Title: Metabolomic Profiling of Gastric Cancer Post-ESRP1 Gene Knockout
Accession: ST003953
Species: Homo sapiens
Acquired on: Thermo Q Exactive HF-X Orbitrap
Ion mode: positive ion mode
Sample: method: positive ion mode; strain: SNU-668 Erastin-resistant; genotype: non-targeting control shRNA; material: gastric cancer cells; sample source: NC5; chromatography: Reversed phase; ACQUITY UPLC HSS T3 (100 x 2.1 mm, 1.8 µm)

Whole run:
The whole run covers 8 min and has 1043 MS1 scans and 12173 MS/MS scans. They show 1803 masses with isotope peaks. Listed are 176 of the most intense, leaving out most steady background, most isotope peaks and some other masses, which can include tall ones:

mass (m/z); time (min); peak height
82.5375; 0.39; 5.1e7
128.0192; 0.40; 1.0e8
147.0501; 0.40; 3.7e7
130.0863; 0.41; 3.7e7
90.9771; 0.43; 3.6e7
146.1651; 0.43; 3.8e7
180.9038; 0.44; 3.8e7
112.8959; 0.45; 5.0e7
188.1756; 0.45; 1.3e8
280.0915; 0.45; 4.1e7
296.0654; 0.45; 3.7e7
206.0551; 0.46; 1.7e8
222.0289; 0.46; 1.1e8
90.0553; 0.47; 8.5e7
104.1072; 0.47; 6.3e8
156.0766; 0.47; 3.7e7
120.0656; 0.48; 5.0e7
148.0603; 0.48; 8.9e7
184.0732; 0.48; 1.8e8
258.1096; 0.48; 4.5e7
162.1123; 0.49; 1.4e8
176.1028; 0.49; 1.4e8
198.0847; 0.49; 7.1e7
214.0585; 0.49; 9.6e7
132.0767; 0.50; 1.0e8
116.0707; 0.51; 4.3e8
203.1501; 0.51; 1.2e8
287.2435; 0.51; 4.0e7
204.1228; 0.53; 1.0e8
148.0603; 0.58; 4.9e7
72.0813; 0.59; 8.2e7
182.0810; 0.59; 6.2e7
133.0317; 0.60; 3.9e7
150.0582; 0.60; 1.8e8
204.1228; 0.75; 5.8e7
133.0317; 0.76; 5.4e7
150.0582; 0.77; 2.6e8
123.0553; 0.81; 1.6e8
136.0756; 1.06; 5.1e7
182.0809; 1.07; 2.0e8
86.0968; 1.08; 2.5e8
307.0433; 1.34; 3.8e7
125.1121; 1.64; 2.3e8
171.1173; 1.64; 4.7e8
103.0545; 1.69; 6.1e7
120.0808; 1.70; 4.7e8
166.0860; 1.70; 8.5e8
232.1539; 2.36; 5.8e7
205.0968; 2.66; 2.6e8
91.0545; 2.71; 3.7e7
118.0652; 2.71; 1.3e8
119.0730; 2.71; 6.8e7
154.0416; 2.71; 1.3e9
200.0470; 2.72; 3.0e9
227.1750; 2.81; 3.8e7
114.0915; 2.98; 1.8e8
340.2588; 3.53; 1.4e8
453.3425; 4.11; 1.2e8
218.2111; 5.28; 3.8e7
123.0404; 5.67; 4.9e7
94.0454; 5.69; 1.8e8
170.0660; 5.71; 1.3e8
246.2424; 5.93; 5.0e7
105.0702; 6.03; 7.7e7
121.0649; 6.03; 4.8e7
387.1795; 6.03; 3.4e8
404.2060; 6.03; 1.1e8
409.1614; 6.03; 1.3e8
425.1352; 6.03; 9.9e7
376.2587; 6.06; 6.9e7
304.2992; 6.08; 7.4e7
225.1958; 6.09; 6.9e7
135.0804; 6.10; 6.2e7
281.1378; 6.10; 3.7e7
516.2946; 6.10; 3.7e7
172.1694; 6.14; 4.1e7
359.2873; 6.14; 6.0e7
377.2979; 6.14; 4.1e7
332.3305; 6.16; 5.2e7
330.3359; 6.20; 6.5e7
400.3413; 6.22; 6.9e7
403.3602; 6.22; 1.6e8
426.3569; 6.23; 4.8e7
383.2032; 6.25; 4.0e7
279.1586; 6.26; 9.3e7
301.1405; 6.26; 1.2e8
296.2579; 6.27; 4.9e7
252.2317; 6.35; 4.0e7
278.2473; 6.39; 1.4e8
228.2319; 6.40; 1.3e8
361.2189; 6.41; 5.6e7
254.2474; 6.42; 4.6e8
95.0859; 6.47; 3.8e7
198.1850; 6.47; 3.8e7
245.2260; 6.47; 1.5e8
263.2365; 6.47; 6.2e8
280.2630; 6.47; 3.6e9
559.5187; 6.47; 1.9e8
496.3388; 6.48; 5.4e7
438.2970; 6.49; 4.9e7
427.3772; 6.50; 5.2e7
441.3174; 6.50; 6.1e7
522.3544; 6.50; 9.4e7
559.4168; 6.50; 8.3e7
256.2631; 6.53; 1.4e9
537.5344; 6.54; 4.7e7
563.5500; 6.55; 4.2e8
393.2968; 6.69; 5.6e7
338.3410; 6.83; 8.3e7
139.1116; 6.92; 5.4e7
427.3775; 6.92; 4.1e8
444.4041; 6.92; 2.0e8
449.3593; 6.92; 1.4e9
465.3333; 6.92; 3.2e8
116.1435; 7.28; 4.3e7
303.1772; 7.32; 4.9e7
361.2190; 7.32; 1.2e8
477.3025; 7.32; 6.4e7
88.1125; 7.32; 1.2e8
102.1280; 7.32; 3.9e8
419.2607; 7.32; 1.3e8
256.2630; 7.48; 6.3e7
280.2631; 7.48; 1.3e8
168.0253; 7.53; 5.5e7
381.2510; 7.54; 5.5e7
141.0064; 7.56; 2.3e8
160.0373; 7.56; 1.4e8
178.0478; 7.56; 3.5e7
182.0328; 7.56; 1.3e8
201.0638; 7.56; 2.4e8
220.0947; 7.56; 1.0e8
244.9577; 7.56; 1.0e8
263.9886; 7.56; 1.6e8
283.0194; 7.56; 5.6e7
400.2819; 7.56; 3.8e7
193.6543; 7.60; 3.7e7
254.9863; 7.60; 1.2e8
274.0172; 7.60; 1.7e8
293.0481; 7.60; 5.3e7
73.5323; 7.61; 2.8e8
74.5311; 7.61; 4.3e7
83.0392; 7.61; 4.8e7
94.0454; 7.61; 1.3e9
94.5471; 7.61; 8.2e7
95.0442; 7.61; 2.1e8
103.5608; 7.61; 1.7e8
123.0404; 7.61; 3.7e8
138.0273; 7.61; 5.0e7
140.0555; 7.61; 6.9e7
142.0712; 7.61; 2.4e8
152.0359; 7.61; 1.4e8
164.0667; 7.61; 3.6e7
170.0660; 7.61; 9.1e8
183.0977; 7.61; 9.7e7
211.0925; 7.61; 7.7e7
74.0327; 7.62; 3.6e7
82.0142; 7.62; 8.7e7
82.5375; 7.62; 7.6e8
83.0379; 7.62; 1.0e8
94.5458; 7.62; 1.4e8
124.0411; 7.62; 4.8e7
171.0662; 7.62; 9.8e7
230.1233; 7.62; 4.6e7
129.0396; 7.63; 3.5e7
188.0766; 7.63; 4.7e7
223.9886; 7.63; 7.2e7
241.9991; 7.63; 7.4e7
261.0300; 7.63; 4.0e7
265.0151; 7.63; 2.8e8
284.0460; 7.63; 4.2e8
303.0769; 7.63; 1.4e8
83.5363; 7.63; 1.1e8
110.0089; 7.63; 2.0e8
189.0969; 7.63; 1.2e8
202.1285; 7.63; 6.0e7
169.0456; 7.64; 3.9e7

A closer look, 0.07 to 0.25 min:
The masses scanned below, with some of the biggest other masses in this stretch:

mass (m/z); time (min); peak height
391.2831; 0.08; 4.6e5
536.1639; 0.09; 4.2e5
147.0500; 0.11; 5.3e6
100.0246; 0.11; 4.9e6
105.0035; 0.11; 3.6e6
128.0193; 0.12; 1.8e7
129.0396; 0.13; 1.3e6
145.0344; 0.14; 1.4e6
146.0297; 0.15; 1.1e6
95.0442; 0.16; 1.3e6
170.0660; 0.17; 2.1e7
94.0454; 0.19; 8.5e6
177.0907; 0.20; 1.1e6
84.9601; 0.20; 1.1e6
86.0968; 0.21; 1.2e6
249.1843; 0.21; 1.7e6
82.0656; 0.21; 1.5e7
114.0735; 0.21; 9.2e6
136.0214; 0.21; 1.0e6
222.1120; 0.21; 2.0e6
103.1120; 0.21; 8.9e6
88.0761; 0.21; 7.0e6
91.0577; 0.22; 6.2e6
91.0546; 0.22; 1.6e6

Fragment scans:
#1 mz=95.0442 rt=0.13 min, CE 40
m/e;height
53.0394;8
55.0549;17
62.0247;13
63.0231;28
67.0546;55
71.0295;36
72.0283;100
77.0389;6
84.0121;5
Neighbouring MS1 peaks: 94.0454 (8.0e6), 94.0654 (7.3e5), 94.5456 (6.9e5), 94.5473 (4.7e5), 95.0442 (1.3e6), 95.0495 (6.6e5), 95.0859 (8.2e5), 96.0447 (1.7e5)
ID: Formula: undetermined. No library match. The spectrum may be mixed.

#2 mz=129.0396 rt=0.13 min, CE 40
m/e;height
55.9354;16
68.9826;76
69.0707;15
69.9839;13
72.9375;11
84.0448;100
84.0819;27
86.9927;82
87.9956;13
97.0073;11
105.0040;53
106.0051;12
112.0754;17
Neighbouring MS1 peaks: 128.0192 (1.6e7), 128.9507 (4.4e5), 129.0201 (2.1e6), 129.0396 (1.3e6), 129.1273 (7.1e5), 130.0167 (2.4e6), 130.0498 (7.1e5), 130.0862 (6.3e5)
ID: Reads as magnesium adduct ion (MgC4H9O3+). (p = 0.75) The spectrum may be mixed.

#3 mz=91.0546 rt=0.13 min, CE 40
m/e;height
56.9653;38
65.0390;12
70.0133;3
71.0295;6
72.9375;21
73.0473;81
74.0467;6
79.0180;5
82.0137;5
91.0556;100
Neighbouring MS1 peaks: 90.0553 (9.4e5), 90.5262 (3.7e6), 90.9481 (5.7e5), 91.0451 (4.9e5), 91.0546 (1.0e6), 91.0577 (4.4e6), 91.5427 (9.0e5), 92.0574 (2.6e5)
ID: Reads as siloxane background ion. (p = 0.95) The spectrum may be mixed.

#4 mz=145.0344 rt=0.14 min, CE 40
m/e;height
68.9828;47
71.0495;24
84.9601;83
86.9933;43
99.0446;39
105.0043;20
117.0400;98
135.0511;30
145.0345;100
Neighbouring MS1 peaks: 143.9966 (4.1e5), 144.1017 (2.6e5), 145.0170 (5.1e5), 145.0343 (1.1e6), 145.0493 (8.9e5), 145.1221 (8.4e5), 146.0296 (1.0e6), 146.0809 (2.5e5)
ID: Mass differences fit CO to 117.0400. Formula: undetermined. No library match. The spectrum may be mixed.

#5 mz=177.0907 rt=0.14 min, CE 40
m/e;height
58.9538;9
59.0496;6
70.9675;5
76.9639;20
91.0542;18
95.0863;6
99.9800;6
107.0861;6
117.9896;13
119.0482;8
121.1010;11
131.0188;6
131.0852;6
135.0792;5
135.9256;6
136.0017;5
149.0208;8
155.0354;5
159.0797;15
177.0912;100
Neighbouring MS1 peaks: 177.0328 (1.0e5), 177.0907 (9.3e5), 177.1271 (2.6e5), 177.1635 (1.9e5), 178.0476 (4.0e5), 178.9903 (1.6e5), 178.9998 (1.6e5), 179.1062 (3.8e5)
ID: Composition C11H13O2+; not identified further.

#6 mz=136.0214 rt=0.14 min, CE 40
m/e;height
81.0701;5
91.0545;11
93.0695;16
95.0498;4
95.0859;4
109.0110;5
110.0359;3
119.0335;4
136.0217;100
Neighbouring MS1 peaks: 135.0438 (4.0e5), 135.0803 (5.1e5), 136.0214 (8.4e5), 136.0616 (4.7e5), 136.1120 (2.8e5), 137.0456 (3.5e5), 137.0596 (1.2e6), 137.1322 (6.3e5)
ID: Tentative composition C7H6NS+. The call may need more than this one scan. The spectrum may be mixed.

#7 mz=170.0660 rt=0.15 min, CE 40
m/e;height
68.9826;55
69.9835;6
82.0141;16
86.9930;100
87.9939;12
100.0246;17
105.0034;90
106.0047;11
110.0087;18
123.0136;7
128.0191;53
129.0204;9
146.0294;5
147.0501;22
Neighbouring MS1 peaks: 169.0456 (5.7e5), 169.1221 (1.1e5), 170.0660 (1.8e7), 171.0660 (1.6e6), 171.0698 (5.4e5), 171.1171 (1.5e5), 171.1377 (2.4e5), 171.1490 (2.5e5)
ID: Reads as magnesium adduct ion (MgC6H12NO3+). (p = 0.86)

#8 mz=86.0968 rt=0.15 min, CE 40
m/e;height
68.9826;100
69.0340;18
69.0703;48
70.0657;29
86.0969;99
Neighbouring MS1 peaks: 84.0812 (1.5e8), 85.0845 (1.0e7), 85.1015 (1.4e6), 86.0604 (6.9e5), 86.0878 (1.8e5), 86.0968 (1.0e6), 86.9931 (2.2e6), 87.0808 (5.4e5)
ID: Likely formula C5H11N ([M+H]+, ion C5H12N+).

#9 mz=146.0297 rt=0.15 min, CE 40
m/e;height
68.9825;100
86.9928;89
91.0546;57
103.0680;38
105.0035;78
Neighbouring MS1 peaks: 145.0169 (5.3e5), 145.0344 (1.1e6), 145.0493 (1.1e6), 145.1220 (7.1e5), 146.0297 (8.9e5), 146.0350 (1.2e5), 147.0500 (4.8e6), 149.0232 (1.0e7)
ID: Reads as magnesium adduct ion (MgC3H8NO4+). (p = 0.61)

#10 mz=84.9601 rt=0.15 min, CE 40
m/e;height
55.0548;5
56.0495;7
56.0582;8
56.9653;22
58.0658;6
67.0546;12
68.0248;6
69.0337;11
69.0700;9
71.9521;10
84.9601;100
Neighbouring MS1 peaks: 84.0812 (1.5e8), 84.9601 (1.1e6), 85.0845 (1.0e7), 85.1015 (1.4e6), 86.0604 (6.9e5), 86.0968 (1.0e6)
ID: Mass differences fit CO to 56.9653. Formula: undetermined. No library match. The spectrum may be mixed.

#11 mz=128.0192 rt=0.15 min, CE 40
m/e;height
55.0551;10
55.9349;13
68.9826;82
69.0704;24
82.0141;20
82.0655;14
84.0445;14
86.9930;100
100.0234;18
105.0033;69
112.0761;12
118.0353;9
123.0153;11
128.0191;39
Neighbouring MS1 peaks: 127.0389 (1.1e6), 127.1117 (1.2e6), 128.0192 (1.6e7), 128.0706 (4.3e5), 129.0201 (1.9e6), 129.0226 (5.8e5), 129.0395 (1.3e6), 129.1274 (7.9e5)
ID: Reads as magnesium adduct ion (MgC3H6NO3+). (p = 0.82)

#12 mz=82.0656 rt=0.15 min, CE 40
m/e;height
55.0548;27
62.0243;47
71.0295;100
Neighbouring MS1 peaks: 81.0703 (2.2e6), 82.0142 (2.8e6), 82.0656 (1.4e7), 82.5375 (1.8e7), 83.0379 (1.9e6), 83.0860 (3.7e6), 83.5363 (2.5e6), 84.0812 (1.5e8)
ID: Low-mass fragments fit 55.0548 C4H7+. Formula: undetermined. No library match. The spectrum may be mixed.

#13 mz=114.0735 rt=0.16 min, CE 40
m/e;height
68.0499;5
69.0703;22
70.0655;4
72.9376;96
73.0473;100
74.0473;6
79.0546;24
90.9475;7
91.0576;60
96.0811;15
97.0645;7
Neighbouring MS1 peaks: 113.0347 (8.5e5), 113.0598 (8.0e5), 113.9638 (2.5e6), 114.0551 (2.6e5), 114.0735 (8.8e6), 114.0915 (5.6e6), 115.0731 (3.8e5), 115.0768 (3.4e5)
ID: Formula: undetermined. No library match. The spectrum may be mixed.

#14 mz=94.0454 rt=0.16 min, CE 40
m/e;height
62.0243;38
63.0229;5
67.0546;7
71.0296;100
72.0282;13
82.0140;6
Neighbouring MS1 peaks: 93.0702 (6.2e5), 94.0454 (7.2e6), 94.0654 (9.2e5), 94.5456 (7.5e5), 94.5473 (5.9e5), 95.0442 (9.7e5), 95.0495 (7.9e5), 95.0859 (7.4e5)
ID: Formula: undetermined. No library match.

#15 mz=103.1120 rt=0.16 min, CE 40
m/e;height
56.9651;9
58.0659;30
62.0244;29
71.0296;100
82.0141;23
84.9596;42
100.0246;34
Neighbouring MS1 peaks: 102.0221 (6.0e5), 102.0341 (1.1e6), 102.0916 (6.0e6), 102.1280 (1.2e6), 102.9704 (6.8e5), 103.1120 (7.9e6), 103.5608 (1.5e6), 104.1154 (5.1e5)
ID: Tentative composition C6H15O+. Another ion of the same compound would help confirm this. Some main peaks are unassigned, so the spectrum may be mixed.

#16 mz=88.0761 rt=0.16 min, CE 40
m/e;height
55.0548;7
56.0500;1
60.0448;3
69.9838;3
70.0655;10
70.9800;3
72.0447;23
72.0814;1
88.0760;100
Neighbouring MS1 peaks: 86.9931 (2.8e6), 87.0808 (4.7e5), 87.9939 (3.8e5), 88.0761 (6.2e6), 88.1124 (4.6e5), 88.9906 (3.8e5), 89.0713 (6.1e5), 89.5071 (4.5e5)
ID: Composition C4H10NO+; not identified further. (p = 0.92).
Assigned peaks:
  m/z 88.0760 C4H10NO+ precursor
  m/z 72.0447 C3H6NO+ loss of CH4
  m/z 70.0655 C4H8N+ loss of H2O
  m/z 60.0448 C2H6NO+ loss of C2H4
  m/z 56.0500 C3H6N+ loss of CH4O
Candidates for C4H9NO [M+H]+, with the chance of each:
  Isobutyramide, CC(C)C(N)=O (0.34)
  Dimethylacetamide, CC(=O)N(C)C (0.17)
  Butyramide, CCCC(N)=O (0.13)
  2-amino-2-methylcyclopropan-1-ol, CC1(N)CC1O (0.04)
  butanal oxime, CCCC=NO (0.04)
  none of these (0.28)

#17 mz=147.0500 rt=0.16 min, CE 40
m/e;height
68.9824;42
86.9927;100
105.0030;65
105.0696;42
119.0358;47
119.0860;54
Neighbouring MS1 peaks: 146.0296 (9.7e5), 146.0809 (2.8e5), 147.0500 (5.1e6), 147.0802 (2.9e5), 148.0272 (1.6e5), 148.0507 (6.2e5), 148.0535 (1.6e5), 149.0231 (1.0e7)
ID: Reads as magnesium adduct ion (MgC4H11O4+). A better scan would help confirm this. (p = 0.78)

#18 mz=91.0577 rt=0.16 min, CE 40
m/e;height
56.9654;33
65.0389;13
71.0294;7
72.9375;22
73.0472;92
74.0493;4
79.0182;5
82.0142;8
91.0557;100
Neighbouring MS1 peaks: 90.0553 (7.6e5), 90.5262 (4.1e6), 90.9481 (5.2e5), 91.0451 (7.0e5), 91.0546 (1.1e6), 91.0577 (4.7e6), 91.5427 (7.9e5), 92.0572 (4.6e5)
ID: Reads as siloxane background ion. (p = 0.95) The spectrum may be mixed.

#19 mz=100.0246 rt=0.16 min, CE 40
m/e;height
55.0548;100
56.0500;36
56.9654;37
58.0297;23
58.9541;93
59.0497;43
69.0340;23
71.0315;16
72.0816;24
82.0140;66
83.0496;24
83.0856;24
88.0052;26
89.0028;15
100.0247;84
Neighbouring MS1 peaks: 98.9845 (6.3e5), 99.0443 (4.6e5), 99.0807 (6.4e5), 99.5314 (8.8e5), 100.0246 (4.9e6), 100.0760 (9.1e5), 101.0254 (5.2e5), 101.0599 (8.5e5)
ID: Mass differences fit H2O to 82.0140. Formula: undetermined. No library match.

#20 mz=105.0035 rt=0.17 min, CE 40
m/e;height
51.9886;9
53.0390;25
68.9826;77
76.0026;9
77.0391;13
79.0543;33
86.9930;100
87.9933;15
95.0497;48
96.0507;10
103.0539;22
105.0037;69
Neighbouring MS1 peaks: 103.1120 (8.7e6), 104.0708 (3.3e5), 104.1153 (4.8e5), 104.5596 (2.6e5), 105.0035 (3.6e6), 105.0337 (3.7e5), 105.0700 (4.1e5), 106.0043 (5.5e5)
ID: Mass differences fit H2O to 86.9930, 2 H2O to 68.9826. Formula: undetermined. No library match.

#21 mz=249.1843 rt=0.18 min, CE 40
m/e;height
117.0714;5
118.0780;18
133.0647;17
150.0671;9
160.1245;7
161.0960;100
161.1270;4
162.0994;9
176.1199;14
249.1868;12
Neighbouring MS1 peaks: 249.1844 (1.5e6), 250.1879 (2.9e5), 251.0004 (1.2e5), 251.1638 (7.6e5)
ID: Composition C16H25O2+; not identified further. (p = 0.98).
Assigned peaks:
  m/z 249.1868 C16H25O2+ precursor
  m/z 176.1199 C12H16O+•
  m/z 161.0960 C11H13O+ loss of C5H12O
  m/z 133.0647 C9H9O+
  m/z 118.0780 C9H10+•

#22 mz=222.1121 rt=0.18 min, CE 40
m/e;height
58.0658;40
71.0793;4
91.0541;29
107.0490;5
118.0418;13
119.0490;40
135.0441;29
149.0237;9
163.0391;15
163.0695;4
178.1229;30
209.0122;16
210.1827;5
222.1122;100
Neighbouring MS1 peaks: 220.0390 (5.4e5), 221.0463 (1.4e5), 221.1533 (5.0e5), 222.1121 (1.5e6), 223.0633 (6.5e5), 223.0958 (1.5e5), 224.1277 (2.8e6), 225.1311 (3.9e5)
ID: Composition C12H16NO3+; not identified further. (p = 1.00).
Assigned peaks:
  m/z 222.1122 C12H16NO3+ precursor
  m/z 178.1229 C11H16NO+ loss of CO2
  m/z 163.0391 C9H7O3+ loss of C3H9N
  m/z 149.0237 C8H5O3+ loss of C4H11N
  m/z 135.0441 C8H7O2+ loss of C4H9NO
  m/z 119.0490 C8H7O+
  m/z 118.0418 C8H6O+•
  m/z 107.0490 C7H7O+
  m/z 91.0541 C7H7+
  m/z 58.0658 C3H8N+

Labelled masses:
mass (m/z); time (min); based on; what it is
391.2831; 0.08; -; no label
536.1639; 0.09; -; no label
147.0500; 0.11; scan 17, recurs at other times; probably a magnesium adduct ion (perhaps background, or a peak's tail)
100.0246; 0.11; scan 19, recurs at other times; no label (perhaps background, or a peak's tail)
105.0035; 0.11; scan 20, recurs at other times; no label (perhaps background, or a peak's tail)
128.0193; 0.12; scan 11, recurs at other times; probably a magnesium adduct ion (perhaps background, or a peak's tail)
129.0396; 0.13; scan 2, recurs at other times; probably a magnesium adduct ion (perhaps background, or a peak's tail)
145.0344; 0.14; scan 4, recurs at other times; no label (perhaps background, or a peak's tail)
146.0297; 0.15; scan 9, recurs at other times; probably a magnesium adduct ion (perhaps background, or a peak's tail)
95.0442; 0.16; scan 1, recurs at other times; no label (perhaps background, or a peak's tail)
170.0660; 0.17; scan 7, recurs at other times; probably a magnesium adduct ion (perhaps background, or a peak's tail)
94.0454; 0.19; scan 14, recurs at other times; no label (perhaps background, or a peak's tail)
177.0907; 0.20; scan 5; probably C11H13O2+
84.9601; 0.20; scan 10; no label
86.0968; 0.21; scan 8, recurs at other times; probably C5H11N [M+H]+ (perhaps background, or a peak's tail)
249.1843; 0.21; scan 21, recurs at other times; C16H25O2+ (perhaps background, or a peak's tail)
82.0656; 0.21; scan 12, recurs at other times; no label (perhaps background, or a peak's tail)
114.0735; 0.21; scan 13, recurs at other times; no label (perhaps background, or a peak's tail)
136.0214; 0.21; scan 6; tentatively C7H6NS+ (the spectrum may be mixed)
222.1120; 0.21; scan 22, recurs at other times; C12H16NO3+ (perhaps background, or a peak's tail)
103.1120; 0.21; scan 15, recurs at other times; tentatively C6H15O+ (the spectrum may be mixed) (perhaps background, or a peak's tail)
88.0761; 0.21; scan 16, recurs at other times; C4H10NO+ (perhaps background, or a peak's tail)
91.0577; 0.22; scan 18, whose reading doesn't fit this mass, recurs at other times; no label (perhaps background, or a peak's tail)
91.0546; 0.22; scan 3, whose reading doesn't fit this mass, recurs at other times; no label (perhaps background, or a peak's tail)